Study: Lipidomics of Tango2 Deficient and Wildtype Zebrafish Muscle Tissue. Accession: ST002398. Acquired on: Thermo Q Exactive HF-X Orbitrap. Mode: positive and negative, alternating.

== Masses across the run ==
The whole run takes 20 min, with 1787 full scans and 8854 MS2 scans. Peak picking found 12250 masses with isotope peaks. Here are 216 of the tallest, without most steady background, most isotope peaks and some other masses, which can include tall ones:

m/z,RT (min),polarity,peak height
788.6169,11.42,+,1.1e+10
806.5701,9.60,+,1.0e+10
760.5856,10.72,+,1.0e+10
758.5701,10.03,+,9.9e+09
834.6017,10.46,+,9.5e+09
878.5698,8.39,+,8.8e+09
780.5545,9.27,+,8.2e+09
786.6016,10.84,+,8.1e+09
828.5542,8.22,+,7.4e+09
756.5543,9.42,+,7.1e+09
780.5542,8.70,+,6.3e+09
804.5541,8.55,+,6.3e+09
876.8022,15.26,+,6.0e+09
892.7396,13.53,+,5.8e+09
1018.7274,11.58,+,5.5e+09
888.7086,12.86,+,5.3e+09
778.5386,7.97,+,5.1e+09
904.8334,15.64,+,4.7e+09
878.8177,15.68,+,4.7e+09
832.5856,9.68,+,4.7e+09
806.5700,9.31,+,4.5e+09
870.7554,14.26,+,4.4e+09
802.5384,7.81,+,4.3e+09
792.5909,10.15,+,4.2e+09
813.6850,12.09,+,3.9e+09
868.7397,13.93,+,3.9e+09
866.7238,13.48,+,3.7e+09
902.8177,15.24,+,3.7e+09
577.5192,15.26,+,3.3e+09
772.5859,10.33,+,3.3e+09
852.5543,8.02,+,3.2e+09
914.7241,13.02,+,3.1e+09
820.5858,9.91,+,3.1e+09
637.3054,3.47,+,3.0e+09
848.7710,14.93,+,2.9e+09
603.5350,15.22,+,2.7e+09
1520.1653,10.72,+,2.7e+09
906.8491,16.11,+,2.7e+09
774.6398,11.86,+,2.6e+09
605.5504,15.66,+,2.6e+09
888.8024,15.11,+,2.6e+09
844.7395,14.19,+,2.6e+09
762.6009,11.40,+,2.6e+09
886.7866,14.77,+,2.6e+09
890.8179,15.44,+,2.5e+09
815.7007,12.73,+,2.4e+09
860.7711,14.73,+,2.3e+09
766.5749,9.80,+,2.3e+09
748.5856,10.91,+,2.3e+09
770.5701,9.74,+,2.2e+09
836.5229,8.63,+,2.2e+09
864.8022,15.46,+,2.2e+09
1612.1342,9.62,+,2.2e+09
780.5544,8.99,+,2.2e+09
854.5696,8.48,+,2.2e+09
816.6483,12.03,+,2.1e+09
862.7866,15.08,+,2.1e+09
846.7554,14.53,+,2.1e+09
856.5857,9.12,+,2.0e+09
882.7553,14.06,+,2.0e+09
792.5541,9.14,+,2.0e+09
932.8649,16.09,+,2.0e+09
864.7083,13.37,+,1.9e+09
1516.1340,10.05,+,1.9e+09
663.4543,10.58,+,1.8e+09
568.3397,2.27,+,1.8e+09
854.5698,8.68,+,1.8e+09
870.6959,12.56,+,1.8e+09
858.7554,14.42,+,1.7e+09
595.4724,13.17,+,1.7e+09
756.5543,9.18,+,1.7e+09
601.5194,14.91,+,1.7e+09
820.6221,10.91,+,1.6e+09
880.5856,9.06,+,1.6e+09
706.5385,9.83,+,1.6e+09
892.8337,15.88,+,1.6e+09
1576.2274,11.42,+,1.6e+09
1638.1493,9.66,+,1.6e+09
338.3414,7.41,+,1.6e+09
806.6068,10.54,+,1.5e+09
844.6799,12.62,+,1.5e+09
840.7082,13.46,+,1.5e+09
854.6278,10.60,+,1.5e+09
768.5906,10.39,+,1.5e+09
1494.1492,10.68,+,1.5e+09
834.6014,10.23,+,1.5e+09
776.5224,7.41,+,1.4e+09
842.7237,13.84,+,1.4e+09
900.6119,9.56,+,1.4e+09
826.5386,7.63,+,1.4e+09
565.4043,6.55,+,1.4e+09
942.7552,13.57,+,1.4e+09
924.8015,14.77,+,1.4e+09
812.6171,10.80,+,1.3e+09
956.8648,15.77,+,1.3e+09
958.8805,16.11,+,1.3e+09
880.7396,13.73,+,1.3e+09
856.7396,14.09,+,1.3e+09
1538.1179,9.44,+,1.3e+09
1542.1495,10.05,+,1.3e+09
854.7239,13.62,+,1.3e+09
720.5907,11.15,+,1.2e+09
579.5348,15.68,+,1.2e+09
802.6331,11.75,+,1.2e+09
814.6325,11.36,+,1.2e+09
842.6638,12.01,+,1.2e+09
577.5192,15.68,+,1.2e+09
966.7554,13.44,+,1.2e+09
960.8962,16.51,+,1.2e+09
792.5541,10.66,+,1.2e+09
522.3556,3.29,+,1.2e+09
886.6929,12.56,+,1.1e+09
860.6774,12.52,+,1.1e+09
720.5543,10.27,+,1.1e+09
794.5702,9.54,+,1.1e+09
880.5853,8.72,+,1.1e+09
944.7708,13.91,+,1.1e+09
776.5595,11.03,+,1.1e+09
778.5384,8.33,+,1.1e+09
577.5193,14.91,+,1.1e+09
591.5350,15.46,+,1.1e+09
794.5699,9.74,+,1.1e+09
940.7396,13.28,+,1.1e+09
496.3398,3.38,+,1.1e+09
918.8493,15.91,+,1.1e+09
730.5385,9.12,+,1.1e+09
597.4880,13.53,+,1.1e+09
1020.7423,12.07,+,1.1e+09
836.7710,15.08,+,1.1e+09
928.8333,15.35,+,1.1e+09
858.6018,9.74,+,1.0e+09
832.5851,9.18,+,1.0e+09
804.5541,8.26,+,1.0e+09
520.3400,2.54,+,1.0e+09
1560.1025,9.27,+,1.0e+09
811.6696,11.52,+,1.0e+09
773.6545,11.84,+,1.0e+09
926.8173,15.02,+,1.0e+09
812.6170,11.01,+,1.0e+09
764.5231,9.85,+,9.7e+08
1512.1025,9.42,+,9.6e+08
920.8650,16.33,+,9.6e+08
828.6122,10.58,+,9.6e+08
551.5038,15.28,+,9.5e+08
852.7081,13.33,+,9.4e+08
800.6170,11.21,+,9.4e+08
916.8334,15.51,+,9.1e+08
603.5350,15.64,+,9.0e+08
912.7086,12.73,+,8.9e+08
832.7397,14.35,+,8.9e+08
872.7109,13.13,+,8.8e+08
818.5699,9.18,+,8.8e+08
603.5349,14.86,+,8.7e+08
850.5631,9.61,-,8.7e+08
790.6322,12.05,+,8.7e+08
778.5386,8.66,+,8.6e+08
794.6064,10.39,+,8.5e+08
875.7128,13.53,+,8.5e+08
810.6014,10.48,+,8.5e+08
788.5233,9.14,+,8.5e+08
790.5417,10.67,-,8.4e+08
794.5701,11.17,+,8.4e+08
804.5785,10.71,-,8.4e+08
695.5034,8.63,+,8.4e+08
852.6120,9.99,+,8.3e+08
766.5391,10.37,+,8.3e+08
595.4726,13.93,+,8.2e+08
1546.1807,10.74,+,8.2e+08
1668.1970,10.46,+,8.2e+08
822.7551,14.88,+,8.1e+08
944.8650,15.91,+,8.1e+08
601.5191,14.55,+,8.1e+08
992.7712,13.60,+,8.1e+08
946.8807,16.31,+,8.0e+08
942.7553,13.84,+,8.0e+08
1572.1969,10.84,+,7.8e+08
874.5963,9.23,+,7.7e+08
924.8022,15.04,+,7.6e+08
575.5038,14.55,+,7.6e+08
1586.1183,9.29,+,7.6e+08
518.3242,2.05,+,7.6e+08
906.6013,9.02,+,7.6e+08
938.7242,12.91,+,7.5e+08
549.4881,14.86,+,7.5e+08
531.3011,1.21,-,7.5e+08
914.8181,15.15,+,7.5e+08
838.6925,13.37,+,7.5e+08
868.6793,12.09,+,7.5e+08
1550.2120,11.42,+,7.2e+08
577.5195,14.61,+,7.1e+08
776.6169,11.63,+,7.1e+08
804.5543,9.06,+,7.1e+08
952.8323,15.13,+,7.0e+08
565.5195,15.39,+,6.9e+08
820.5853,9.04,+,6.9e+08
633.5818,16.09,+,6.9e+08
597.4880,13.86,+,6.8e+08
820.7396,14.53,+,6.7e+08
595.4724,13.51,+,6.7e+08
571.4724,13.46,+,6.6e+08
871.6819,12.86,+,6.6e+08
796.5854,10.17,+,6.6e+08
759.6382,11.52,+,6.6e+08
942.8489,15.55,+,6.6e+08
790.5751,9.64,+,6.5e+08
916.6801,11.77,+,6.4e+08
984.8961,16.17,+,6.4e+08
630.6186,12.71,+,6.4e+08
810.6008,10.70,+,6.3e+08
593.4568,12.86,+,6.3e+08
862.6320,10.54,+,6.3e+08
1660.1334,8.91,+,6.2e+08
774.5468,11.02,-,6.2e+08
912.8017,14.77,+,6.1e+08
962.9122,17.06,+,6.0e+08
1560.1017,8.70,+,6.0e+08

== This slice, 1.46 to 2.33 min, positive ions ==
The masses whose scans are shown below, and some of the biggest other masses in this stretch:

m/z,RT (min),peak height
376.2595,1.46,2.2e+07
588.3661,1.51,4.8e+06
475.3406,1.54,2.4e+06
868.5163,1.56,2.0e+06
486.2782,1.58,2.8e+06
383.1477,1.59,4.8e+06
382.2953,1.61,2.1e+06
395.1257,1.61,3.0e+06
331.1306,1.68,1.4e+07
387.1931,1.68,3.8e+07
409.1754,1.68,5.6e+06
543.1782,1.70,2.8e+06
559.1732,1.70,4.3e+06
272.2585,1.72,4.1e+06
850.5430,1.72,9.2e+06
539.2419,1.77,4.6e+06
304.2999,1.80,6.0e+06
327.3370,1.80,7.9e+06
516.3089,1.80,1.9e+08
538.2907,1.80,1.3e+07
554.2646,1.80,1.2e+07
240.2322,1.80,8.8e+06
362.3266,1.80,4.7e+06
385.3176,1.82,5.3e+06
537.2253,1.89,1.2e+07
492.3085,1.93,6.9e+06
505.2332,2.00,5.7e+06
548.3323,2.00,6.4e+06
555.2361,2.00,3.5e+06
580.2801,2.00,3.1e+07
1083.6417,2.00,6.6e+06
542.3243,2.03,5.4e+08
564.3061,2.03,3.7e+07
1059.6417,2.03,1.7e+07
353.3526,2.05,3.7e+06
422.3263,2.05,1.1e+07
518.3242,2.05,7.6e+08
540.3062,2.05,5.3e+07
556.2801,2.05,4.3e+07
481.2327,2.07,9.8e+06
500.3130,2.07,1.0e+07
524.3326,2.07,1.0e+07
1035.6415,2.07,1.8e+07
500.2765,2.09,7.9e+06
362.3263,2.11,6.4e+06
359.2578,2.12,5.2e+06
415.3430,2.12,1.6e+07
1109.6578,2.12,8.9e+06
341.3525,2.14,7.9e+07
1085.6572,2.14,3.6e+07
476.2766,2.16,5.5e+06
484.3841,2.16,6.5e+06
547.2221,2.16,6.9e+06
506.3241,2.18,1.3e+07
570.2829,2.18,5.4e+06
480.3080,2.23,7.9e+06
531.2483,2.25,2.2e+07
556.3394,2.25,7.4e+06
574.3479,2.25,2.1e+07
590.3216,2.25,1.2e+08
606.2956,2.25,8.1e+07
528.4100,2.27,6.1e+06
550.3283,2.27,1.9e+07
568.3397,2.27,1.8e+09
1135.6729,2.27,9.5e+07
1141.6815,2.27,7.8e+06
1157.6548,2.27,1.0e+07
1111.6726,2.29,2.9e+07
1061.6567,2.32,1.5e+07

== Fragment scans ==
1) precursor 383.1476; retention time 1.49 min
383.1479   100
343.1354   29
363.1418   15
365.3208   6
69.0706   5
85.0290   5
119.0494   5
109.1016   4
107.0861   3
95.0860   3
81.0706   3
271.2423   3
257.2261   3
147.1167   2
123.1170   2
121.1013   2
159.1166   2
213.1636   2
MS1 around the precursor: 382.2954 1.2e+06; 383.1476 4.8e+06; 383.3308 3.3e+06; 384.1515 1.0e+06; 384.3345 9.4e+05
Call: Tentative composition C20H24NaO6+. Another ion of the same compound would help confirm this.

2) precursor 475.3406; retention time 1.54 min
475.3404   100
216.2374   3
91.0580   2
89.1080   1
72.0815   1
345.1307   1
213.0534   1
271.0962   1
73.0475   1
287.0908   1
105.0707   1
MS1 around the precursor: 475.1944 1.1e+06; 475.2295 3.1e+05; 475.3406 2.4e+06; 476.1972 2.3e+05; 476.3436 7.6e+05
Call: Tentative composition C27H48NaO5+. Another ion of the same compound would help confirm this.

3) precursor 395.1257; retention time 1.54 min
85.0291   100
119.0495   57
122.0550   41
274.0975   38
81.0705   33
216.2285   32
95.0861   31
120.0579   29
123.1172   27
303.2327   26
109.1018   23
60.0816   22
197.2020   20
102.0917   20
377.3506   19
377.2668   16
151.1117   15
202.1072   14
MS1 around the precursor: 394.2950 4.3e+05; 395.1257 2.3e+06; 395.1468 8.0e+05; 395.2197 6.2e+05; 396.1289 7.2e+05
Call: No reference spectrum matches. Formula: undetermined. Fragments with one fitting formula: 123.1172 C9H15+, 109.1018 C8H13+, 102.0917 C5H12NO+, 95.0861 C7H11+, 85.0291 C4H5O2+, 81.0705 C6H9+, 60.0816 C3H10N+. The spectrum may be mixed.

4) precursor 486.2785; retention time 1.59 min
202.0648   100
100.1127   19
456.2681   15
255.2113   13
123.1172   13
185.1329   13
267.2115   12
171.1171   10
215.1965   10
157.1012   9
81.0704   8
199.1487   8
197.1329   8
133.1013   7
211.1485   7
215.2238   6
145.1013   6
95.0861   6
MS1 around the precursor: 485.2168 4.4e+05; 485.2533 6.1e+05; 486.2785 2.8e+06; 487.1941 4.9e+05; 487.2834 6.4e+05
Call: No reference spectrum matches. Formula: undetermined. Fragments with one fitting formula: 171.1171 C13H15+, 145.1013 C11H13+, 133.1013 C10H13+, 123.1172 C9H15+, 100.1127 C6H14N+, 95.0861 C7H11+, 81.0704 C6H9+.

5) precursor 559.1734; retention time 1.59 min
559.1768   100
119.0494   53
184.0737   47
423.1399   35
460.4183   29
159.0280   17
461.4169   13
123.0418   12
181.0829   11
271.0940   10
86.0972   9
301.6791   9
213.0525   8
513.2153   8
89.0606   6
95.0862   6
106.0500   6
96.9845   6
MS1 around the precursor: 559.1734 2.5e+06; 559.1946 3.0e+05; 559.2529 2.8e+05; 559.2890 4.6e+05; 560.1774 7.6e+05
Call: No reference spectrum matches. Formula: undetermined. Fragments with one fitting formula: 106.0500 C3H8NO3+, 95.0862 C7H11+, 89.0606 C4H9O2+, 86.0972 C5H12N+.

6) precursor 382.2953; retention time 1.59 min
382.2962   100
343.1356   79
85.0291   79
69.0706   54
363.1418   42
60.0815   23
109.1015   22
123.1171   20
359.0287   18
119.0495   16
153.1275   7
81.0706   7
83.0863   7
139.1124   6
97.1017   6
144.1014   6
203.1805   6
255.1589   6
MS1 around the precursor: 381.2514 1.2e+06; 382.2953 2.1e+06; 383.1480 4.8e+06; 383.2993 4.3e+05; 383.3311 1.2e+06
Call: Composition C22H40NO4+; not identified further.
Peak assignments:
- m/z 60.0815 C3H10N+
- m/z 69.0706 C5H9+
- m/z 81.0706 C6H9+
- m/z 83.0863 C6H11+
- m/z 85.0291 C4H5O2+
- m/z 97.1017 C7H13+
- m/z 109.1015 C8H13+
- m/z 119.0495 C8H7O+
- m/z 123.1171 C9H15+
- m/z 139.1124 C9H15O+
- m/z 153.1275 C10H17O+
- m/z 203.1805 C15H23+
- m/z 382.2962 precursor

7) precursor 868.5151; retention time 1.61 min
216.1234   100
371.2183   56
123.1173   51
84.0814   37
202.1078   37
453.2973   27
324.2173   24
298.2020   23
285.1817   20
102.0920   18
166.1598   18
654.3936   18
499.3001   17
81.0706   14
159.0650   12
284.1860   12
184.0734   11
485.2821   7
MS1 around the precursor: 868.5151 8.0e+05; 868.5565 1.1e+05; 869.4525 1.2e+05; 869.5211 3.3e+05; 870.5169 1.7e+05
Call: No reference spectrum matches. Formula: undetermined. Fragments with one fitting formula: 166.1598 C11H20N+, 123.1173 C9H15+, 102.0920 C5H12NO+, 84.0814 C5H10N+, 81.0706 C6H9+.

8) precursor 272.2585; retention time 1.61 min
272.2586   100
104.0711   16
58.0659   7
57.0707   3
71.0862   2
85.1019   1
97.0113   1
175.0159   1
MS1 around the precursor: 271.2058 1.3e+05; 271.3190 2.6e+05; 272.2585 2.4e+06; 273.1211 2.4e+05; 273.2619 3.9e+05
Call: Likely 2-(Dodecyldimethylammonio)acetate, CCCCCCCCCCCC[N+](C)(C)CC(=O)[O-] or a close isomer (C16H33NO2, [M+H]+). Likely class: Carboxylic acids and derivatives.
Peak assignments:
- m/z 57.0707 C4H9+
- m/z 58.0659 C3H8N+
- m/z 71.0862 C5H11+
- m/z 85.1019 C6H13+
- m/z 104.0711 C4H10NO2+
- m/z 272.2586 precursor

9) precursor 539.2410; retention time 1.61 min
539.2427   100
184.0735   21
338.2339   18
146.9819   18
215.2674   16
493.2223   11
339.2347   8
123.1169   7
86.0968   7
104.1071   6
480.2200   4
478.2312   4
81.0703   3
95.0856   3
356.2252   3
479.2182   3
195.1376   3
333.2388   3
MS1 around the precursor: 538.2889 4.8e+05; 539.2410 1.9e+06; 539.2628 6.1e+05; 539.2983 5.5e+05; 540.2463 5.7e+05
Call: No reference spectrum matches. Formula: undetermined. Fragments with one fitting formula: 123.1169 C9H15+, 104.1071 C5H14NO+, 95.0856 C7H11+, 86.0968 C5H12N+, 81.0703 C6H9+.

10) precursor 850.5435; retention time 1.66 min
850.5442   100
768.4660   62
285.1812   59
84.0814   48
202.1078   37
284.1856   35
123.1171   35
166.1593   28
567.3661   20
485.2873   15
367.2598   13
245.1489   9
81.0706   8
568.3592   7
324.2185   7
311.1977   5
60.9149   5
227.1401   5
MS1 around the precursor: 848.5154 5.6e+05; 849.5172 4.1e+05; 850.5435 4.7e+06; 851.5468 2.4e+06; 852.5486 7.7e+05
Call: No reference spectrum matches. Formula: undetermined. Fragments with one fitting formula: 166.1593 C11H20N+, 123.1171 C9H15+, 84.0814 C5H10N+, 81.0706 C6H9+.

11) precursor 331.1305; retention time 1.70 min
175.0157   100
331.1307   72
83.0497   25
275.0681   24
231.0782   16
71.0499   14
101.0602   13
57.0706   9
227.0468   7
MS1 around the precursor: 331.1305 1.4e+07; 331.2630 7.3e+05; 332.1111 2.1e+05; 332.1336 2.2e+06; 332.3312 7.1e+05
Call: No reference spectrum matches. Formula candidates: C20H20NaO3+, score 0.19. Losses from the precursor: C4H8 to 275.0681. Fragments with one fitting formula: 101.0602 C5H9O2+, 83.0497 C5H7O+, 71.0499 C4H7O+, 57.0706 C4H9+.

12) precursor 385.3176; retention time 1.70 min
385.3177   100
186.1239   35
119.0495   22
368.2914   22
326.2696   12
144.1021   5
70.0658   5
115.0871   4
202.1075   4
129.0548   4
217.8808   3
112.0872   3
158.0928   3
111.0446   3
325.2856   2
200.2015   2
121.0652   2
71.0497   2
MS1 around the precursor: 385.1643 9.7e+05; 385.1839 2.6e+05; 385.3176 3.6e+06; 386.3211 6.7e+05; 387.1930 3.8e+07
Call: Likely Ethyl lauroyl arginate, CCCCCCCCCCCC(=O)NC(CCCN=C(N)N)C(=O)OCC or a close isomer (C20H40N4O3, [M+H]+). Likely class: Carboxylic acids and derivatives.
Peak assignments:
- m/z 70.0658 C4H8N+
- m/z 71.0497 C4H7O+
- m/z 111.0446 C6H7O2+
- m/z 112.0872 C5H10N3+
- m/z 115.0871 C5H11N2O+
- m/z 119.0495 C8H7O+
- m/z 121.0652 C8H9O+
- m/z 129.0548 C6H9O3+
- m/z 144.1021 C7H14NO2+
- m/z 158.0928 C6H12N3O2+
- m/z 186.1239 C8H16N3O2+
- m/z 200.2015 C12H26NO+
- m/z 325.2856 C19H37N2O2+ (loss of CH4N2O)
- m/z 326.2696 C19H36NO3+ (loss of CH5N3)
- m/z 368.2914 C20H38N3O3+ (loss of NH3)
- m/z 385.3177 precursor

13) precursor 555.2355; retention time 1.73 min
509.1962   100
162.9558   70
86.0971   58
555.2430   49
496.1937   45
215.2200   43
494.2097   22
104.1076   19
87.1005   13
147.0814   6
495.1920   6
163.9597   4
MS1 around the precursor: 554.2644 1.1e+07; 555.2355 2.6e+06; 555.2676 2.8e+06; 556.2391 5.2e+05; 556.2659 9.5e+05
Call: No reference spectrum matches. Formula: undetermined. Losses from the precursor: C2H6O to 509.1962. Fragments with one fitting formula: 104.1076 C5H14NO+, 86.0971 C5H12N+. The spectrum may be mixed.

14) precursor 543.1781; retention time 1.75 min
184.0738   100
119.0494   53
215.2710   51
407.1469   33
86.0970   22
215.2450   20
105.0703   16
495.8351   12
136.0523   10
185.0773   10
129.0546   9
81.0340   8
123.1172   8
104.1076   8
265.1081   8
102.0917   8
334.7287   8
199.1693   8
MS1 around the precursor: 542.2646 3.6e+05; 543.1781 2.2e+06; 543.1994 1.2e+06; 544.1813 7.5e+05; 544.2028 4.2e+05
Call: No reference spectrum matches. Formula: undetermined. Fragments with one fitting formula: 123.1172 C9H15+, 105.0703 C8H9+, 104.1076 C5H14NO+, 102.0917 C5H12NO+, 86.0970 C5H12N+, 81.0340 C5H5O+.

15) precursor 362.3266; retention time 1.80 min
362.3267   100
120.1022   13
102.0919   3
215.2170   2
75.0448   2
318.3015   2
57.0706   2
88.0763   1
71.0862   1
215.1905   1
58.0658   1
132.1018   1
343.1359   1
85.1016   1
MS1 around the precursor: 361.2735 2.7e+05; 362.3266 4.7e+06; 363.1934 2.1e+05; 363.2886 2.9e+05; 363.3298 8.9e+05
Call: Composition C20H44NO4+; not identified further. Likely class: Organonitrogen compounds.
Peak assignments:
- m/z 57.0706 C4H9+
- m/z 58.0658 C3H8N+
- m/z 71.0862 C5H11+
- m/z 75.0448 C3H7O2+
- m/z 85.1016 C6H13+
- m/z 88.0763 C4H10NO+
- m/z 102.0919 C5H12NO+
- m/z 120.1022 C5H14NO2+
- m/z 132.1018 C6H14NO2+
- m/z 318.3015 C18H40NO3+ (loss of C2H4O)
- m/z 362.3267 precursor

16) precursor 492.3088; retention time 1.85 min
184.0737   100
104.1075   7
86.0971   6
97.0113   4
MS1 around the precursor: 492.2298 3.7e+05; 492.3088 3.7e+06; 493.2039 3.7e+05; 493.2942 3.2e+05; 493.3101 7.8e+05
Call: LPC 16:2, C24H46NO7P, [M+H]+; lysophosphatidylcholine by its class-specific fragments.
Peak assignments:
- m/z 86.0971 C5H12N+
- m/z 104.1075 C5H14NO+
- m/z 184.0737 C5H15NO4P+

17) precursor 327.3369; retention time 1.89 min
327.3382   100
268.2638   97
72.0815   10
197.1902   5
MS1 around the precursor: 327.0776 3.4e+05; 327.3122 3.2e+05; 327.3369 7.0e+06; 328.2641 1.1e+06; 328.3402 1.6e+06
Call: Likely formula C20H43N2O ([M]+, ion C20H43N2O+). Likely class: Fatty Acyls.
Peak assignments:
- m/z 72.0815 C4H10N+
- m/z 197.1902 C13H25O+
- m/z 268.2638 C17H34NO+ (loss of C3H9N)
- m/z 327.3382 precursor
Structure candidates for C20H43N2O [M]+, most likely first:
- CCCCCCCCCCCCC(=O)NCCCC[N+](C)(C)C (in silico), p=0.13
- not listed, p=0.87

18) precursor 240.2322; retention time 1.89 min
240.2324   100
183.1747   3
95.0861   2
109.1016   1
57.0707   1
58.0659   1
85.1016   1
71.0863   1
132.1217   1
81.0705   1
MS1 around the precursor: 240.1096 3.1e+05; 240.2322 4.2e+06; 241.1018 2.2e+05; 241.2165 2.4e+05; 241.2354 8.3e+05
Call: Composition C15H30NO+; not identified further.
Peak assignments:
- m/z 57.0707 C4H9+
- m/z 58.0659 C3H8N+
- m/z 71.0863 C5H11+
- m/z 81.0705 C6H9+
- m/z 85.1016 C6H13+
- m/z 95.0861 C7H11+
- m/z 109.1016 C8H13+
- m/z 183.1747 C12H23O+ (loss of C3H7N)
- m/z 240.2324 precursor

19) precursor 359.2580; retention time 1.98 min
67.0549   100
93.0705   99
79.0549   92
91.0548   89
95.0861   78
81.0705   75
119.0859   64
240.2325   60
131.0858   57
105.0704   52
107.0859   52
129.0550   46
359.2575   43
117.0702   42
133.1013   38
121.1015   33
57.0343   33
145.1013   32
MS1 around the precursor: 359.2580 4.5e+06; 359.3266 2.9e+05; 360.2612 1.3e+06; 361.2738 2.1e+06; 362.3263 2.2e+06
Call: Composition C23H35O3+; not identified further.
Peak assignments:
- m/z 57.0343 C3H5O+
- m/z 67.0549 C5H7+
- m/z 79.0549 C6H7+
- m/z 81.0705 C6H9+
- m/z 91.0548 C7H7+
- m/z 93.0705 C7H9+
- m/z 95.0861 C7H11+
- m/z 105.0704 C8H9+
- m/z 107.0859 C8H11+
- m/z 117.0702 C9H9+
- m/z 119.0859 C9H11+
- m/z 121.1015 C9H13+
- m/z 129.0550 C6H9O3+
- m/z 131.0858 C10H11+
- m/z 133.1013 C10H13+
- m/z 145.1013 C11H13+
- m/z 359.2575 precursor

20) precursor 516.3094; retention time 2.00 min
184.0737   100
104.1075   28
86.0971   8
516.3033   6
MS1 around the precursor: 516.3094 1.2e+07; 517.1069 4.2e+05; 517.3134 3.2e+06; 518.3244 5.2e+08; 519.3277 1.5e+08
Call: [M+H]+ of LPC 18:4, C26H46NO7P (rule-based lipid annotation). The chain is known only by its carbons and double bonds.
Peak assignments:
- m/z 86.0971 C5H12N+
- m/z 104.1075 C5H14NO+
- m/z 184.0737 C5H15NO4P+

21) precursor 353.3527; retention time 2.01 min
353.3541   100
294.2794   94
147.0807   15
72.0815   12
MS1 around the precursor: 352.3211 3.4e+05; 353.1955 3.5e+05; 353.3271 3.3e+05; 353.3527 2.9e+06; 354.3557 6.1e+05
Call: Tentative composition C22H45N2O+.
Peak assignments:
- m/z 72.0815 C4H10N+
- m/z 294.2794 C19H36NO+ (loss of C3H9N)
- m/z 353.3541 precursor

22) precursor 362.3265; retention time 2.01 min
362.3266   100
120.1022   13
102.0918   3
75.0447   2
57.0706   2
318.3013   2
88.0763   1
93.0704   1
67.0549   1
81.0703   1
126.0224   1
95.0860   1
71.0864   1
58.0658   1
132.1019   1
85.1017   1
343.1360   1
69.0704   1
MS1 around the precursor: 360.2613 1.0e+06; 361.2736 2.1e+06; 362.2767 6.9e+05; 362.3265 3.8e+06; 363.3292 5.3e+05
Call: Likely formula C20H44NO4 ([M]+, ion C20H44NO4+). Likely class: Organonitrogen compounds.
Peak assignments:
- m/z 57.0706 C4H9+
- m/z 58.0658 C3H8N+
- m/z 67.0549 C5H7+
- m/z 69.0704 C5H9+
- m/z 71.0864 C5H11+
- m/z 75.0447 C3H7O2+
- m/z 81.0703 C6H9+
- m/z 85.1017 C6H13+
- m/z 88.0763 C4H10NO+
- m/z 93.0704 C7H9+
- m/z 95.0860 C7H11+
- m/z 102.0918 C5H12NO+
- m/z 120.1022 C5H14NO2+
- m/z 132.1019 C6H14NO2+
- m/z 318.3013 C18H40NO3+ (loss of C2H4O)
- m/z 362.3266 precursor
Structure candidates for C20H44NO4 [M]+, most likely first:
- CCCCCCCCCCCCOCC(O)C[N+](C)(CCO)CCO, p=0.30
- not listed, p=0.70

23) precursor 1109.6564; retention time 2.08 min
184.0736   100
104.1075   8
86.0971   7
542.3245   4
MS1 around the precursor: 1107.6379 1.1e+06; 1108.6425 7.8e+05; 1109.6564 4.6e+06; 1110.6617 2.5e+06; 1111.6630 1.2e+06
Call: Likely the lipid LPC 20:4 (C28H50NO7P, [2M+Na]+). Another ion of the same compound would help confirm this.
Peak assignments:
- m/z 86.0971 C5H12N+
- m/z 104.1075 C5H14NO+

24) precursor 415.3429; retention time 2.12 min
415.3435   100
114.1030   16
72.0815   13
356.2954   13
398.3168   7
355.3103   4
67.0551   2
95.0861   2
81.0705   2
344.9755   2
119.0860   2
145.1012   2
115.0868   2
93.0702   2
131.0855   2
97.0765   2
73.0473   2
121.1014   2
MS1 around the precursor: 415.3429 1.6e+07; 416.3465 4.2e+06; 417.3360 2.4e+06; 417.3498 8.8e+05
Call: Likely formula C25H42N4O ([M+H]+, ion C25H43N4O+).
Peak assignments:
- m/z 67.0551 C5H7+
- m/z 72.0815 C4H10N+
- m/z 81.0705 C6H9+
- m/z 93.0702 C7H9+
- m/z 95.0861 C7H11+
- m/z 97.0765 C5H9N2+
- m/z 114.1030 C5H12N3+
- m/z 115.0868 C5H11N2O+
- m/z 119.0860 C9H11+
- m/z 121.1014 C9H13+
- m/z 131.0855 C10H11+
- m/z 145.1012 C11H13+
- m/z 356.2954 C24H38NO+ (loss of CH5N3)
- m/z 415.3435 precursor

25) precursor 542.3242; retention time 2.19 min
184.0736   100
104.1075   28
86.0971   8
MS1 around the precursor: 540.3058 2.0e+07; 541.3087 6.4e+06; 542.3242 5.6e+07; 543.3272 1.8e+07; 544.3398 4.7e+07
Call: LPC 20:5, C28H48NO7P, [M+H]+; lysophosphatidylcholine by its class-specific fragments. The chain is known only by its carbons and double bonds.
Peak assignments:
- m/z 86.0971 C5H12N+
- m/z 104.1075 C5H14NO+
- m/z 184.0736 C5H15NO4P+

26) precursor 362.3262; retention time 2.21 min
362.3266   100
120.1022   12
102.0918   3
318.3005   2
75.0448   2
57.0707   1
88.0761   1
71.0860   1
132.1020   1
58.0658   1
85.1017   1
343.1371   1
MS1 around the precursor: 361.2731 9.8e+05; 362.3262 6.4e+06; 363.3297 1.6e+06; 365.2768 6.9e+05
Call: Likely formula C20H44NO4 ([M]+, ion C20H44NO4+). Likely class: Organonitrogen compounds.
Peak assignments:
- m/z 57.0707 C4H9+
- m/z 58.0658 C3H8N+
- m/z 71.0860 C5H11+
- m/z 75.0448 C3H7O2+
- m/z 85.1017 C6H13+
- m/z 88.0761 C4H10NO+
- m/z 102.0918 C5H12NO+
- m/z 120.1022 C5H14NO2+
- m/z 132.1020 C6H14NO2+
- m/z 362.3266 precursor
Structure candidates for C20H44NO4 [M]+, most likely first:
- CCCCCCCCCCCCOCC(O)C[N+](C)(CCO)CCO, p=0.30
- not listed, p=0.70

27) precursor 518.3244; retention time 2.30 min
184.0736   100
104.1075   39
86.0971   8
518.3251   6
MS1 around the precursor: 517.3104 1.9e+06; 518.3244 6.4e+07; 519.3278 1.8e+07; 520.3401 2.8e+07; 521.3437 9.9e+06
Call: Fragments are those of a lysophosphatidylcholine. Mass fits LPC 18:3, C26H48NO7P, as [M+H]+.
Peak assignments:
- m/z 86.0971 C5H12N+
- m/z 104.1075 C5H14NO+
- m/z 184.0736 C5H15NO4P+
- m/z 518.3251 precursor

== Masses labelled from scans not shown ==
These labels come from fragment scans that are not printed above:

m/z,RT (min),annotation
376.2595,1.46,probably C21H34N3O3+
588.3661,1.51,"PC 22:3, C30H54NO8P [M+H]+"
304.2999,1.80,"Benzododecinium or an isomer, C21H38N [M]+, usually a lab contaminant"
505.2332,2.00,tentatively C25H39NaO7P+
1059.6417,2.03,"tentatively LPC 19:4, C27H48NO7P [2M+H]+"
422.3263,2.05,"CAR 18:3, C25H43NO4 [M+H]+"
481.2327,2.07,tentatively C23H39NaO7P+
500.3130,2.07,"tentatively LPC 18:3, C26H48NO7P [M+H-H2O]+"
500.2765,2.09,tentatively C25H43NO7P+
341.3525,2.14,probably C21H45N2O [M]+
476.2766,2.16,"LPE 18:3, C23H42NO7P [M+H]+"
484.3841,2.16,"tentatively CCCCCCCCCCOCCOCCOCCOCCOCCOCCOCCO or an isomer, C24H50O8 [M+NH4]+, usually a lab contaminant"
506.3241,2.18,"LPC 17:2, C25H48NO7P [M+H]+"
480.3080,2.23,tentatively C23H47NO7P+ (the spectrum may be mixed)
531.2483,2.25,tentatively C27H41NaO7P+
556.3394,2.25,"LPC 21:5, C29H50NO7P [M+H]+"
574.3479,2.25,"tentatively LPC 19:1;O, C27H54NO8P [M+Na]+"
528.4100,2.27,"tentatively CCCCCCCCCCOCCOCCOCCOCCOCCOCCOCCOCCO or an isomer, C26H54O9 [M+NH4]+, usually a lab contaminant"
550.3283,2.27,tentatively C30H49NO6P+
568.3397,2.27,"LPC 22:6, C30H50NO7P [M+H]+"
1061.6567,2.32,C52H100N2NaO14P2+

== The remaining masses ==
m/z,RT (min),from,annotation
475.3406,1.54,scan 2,tentatively C27H48NaO5+
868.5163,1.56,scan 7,no label
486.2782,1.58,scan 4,no label
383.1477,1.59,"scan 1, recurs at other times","tentatively C20H24NaO6+ (perhaps background, or a peak's tail)"
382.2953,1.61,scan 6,C22H40NO4+
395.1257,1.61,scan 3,no label
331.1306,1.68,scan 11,no label
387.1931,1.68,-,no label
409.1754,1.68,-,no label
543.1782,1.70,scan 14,no label
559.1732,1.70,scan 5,no label
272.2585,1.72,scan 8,"likely 2-(Dodecyldimethylammonio)acetate or an isomer, C16H33NO2 [M+H]+, usually a lab contaminant"
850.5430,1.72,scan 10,no label
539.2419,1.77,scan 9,no label
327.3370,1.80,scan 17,probably C20H43N2O [M]+
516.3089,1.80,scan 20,"LPC 18:4, C26H46NO7P [M+H]+"
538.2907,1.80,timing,probably [M+Na]+ of the molecule that gives 516.3089 (LPC 18:4)
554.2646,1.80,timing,probably [M+K]+ of the molecule that gives 516.3089 (LPC 18:4)
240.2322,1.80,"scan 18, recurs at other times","C15H30NO+ (perhaps background, or a peak's tail)"
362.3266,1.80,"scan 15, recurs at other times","C20H44NO4+ (perhaps background, or a peak's tail)"
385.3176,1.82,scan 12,"likely Ethyl lauroyl arginate or an isomer, C20H40N4O3 [M+H]+"
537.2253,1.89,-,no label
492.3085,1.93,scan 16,"LPC 16:2, C24H46NO7P [M+H]+"
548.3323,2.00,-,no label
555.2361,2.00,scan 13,no label
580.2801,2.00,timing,probably [M+K]+ of the molecule that gives 542.3243 (LPC 20:5)
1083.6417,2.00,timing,probably [2M+H]+ of the molecule that gives 542.3243 (LPC 20:5)
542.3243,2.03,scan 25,"LPC 20:5, C28H48NO7P [M+H]+"
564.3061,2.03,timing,probably [M+Na]+ of the molecule that gives 542.3243 (LPC 20:5)
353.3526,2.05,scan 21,tentatively C22H45N2O+
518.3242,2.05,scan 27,"LPC 18:3, C26H48NO7P [M+H]+"
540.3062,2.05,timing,probably [M+Na]+ of the molecule that gives 518.3242 (LPC 18:3)
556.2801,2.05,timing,probably [M+K]+ of the molecule that gives 518.3242 (LPC 18:3)
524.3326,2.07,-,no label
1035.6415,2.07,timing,probably [2M+H]+ of the molecule that gives 518.3242 (LPC 18:3)
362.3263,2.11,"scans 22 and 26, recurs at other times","probably C20H44NO4 [M]+ (perhaps background, or a peak's tail)"
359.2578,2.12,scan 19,C23H35O3+
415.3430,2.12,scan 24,probably C25H42N4O [M+H]+
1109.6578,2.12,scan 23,"likely LPC 20:4, C28H50NO7P [2M+Na]+"
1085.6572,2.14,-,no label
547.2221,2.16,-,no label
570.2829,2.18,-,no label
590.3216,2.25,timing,probably [M+Na]+ of the molecule that gives 568.3397 (LPC 22:6)
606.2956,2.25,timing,probably [M+K]+ of the molecule that gives 568.3397 (LPC 22:6)
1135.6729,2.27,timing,probably [2M+H]+ of the molecule that gives 568.3397 (LPC 22:6)
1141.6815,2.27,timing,probably [2M+K]+ of the molecule that gives 574.3479 (tentatively LPC 19:1;O)
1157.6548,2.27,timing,probably [2M+Na]+ of the molecule that gives 568.3397 (LPC 22:6)
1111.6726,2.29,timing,probably [2M+H]+ of the molecule that gives 556.3394 (LPC 21:5)

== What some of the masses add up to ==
- At 1.80 min, 3 masses probably come from one molecule, LPC 18:4 (C26H46NO7P): 516.3089 [M+H]+, 538.2907 [M+Na]+ and 554.2646 [M+K]+.
- At 2.03 min, 4 masses probably come from one molecule, LPC 20:5 (C28H48NO7P): 542.3243 [M+H]+, 564.3061 [M+Na]+, 580.2801 [M+K]+ and 1083.6417 [2M+H]+.
- At 2.05 min, 4 masses probably come from one molecule, LPC 18:3 (C26H48NO7P): 518.3242 [M+H]+, 540.3062 [M+Na]+, 556.2801 [M+K]+ and 1035.6415 [2M+H]+.
- At 2.25 min, 2 masses probably come from one molecule, LPC 21:5 (C29H50NO7P): 556.3394 [M+H]+ and 1111.6726 [2M+H]+.
- At 2.25 min, 2 masses probably come from one molecule, tentatively LPC 19:1;O (C27H54NO8P): 574.3479 [M+Na]+ and 1141.6815 [2M+K]+.
- At 2.27 min, 5 masses probably come from one molecule, LPC 22:6 (C30H50NO7P): 568.3397 [M+H]+, 590.3216 [M+Na]+, 606.2956 [M+K]+, 1135.6729 [2M+H]+ and 1157.6548 [2M+Na]+.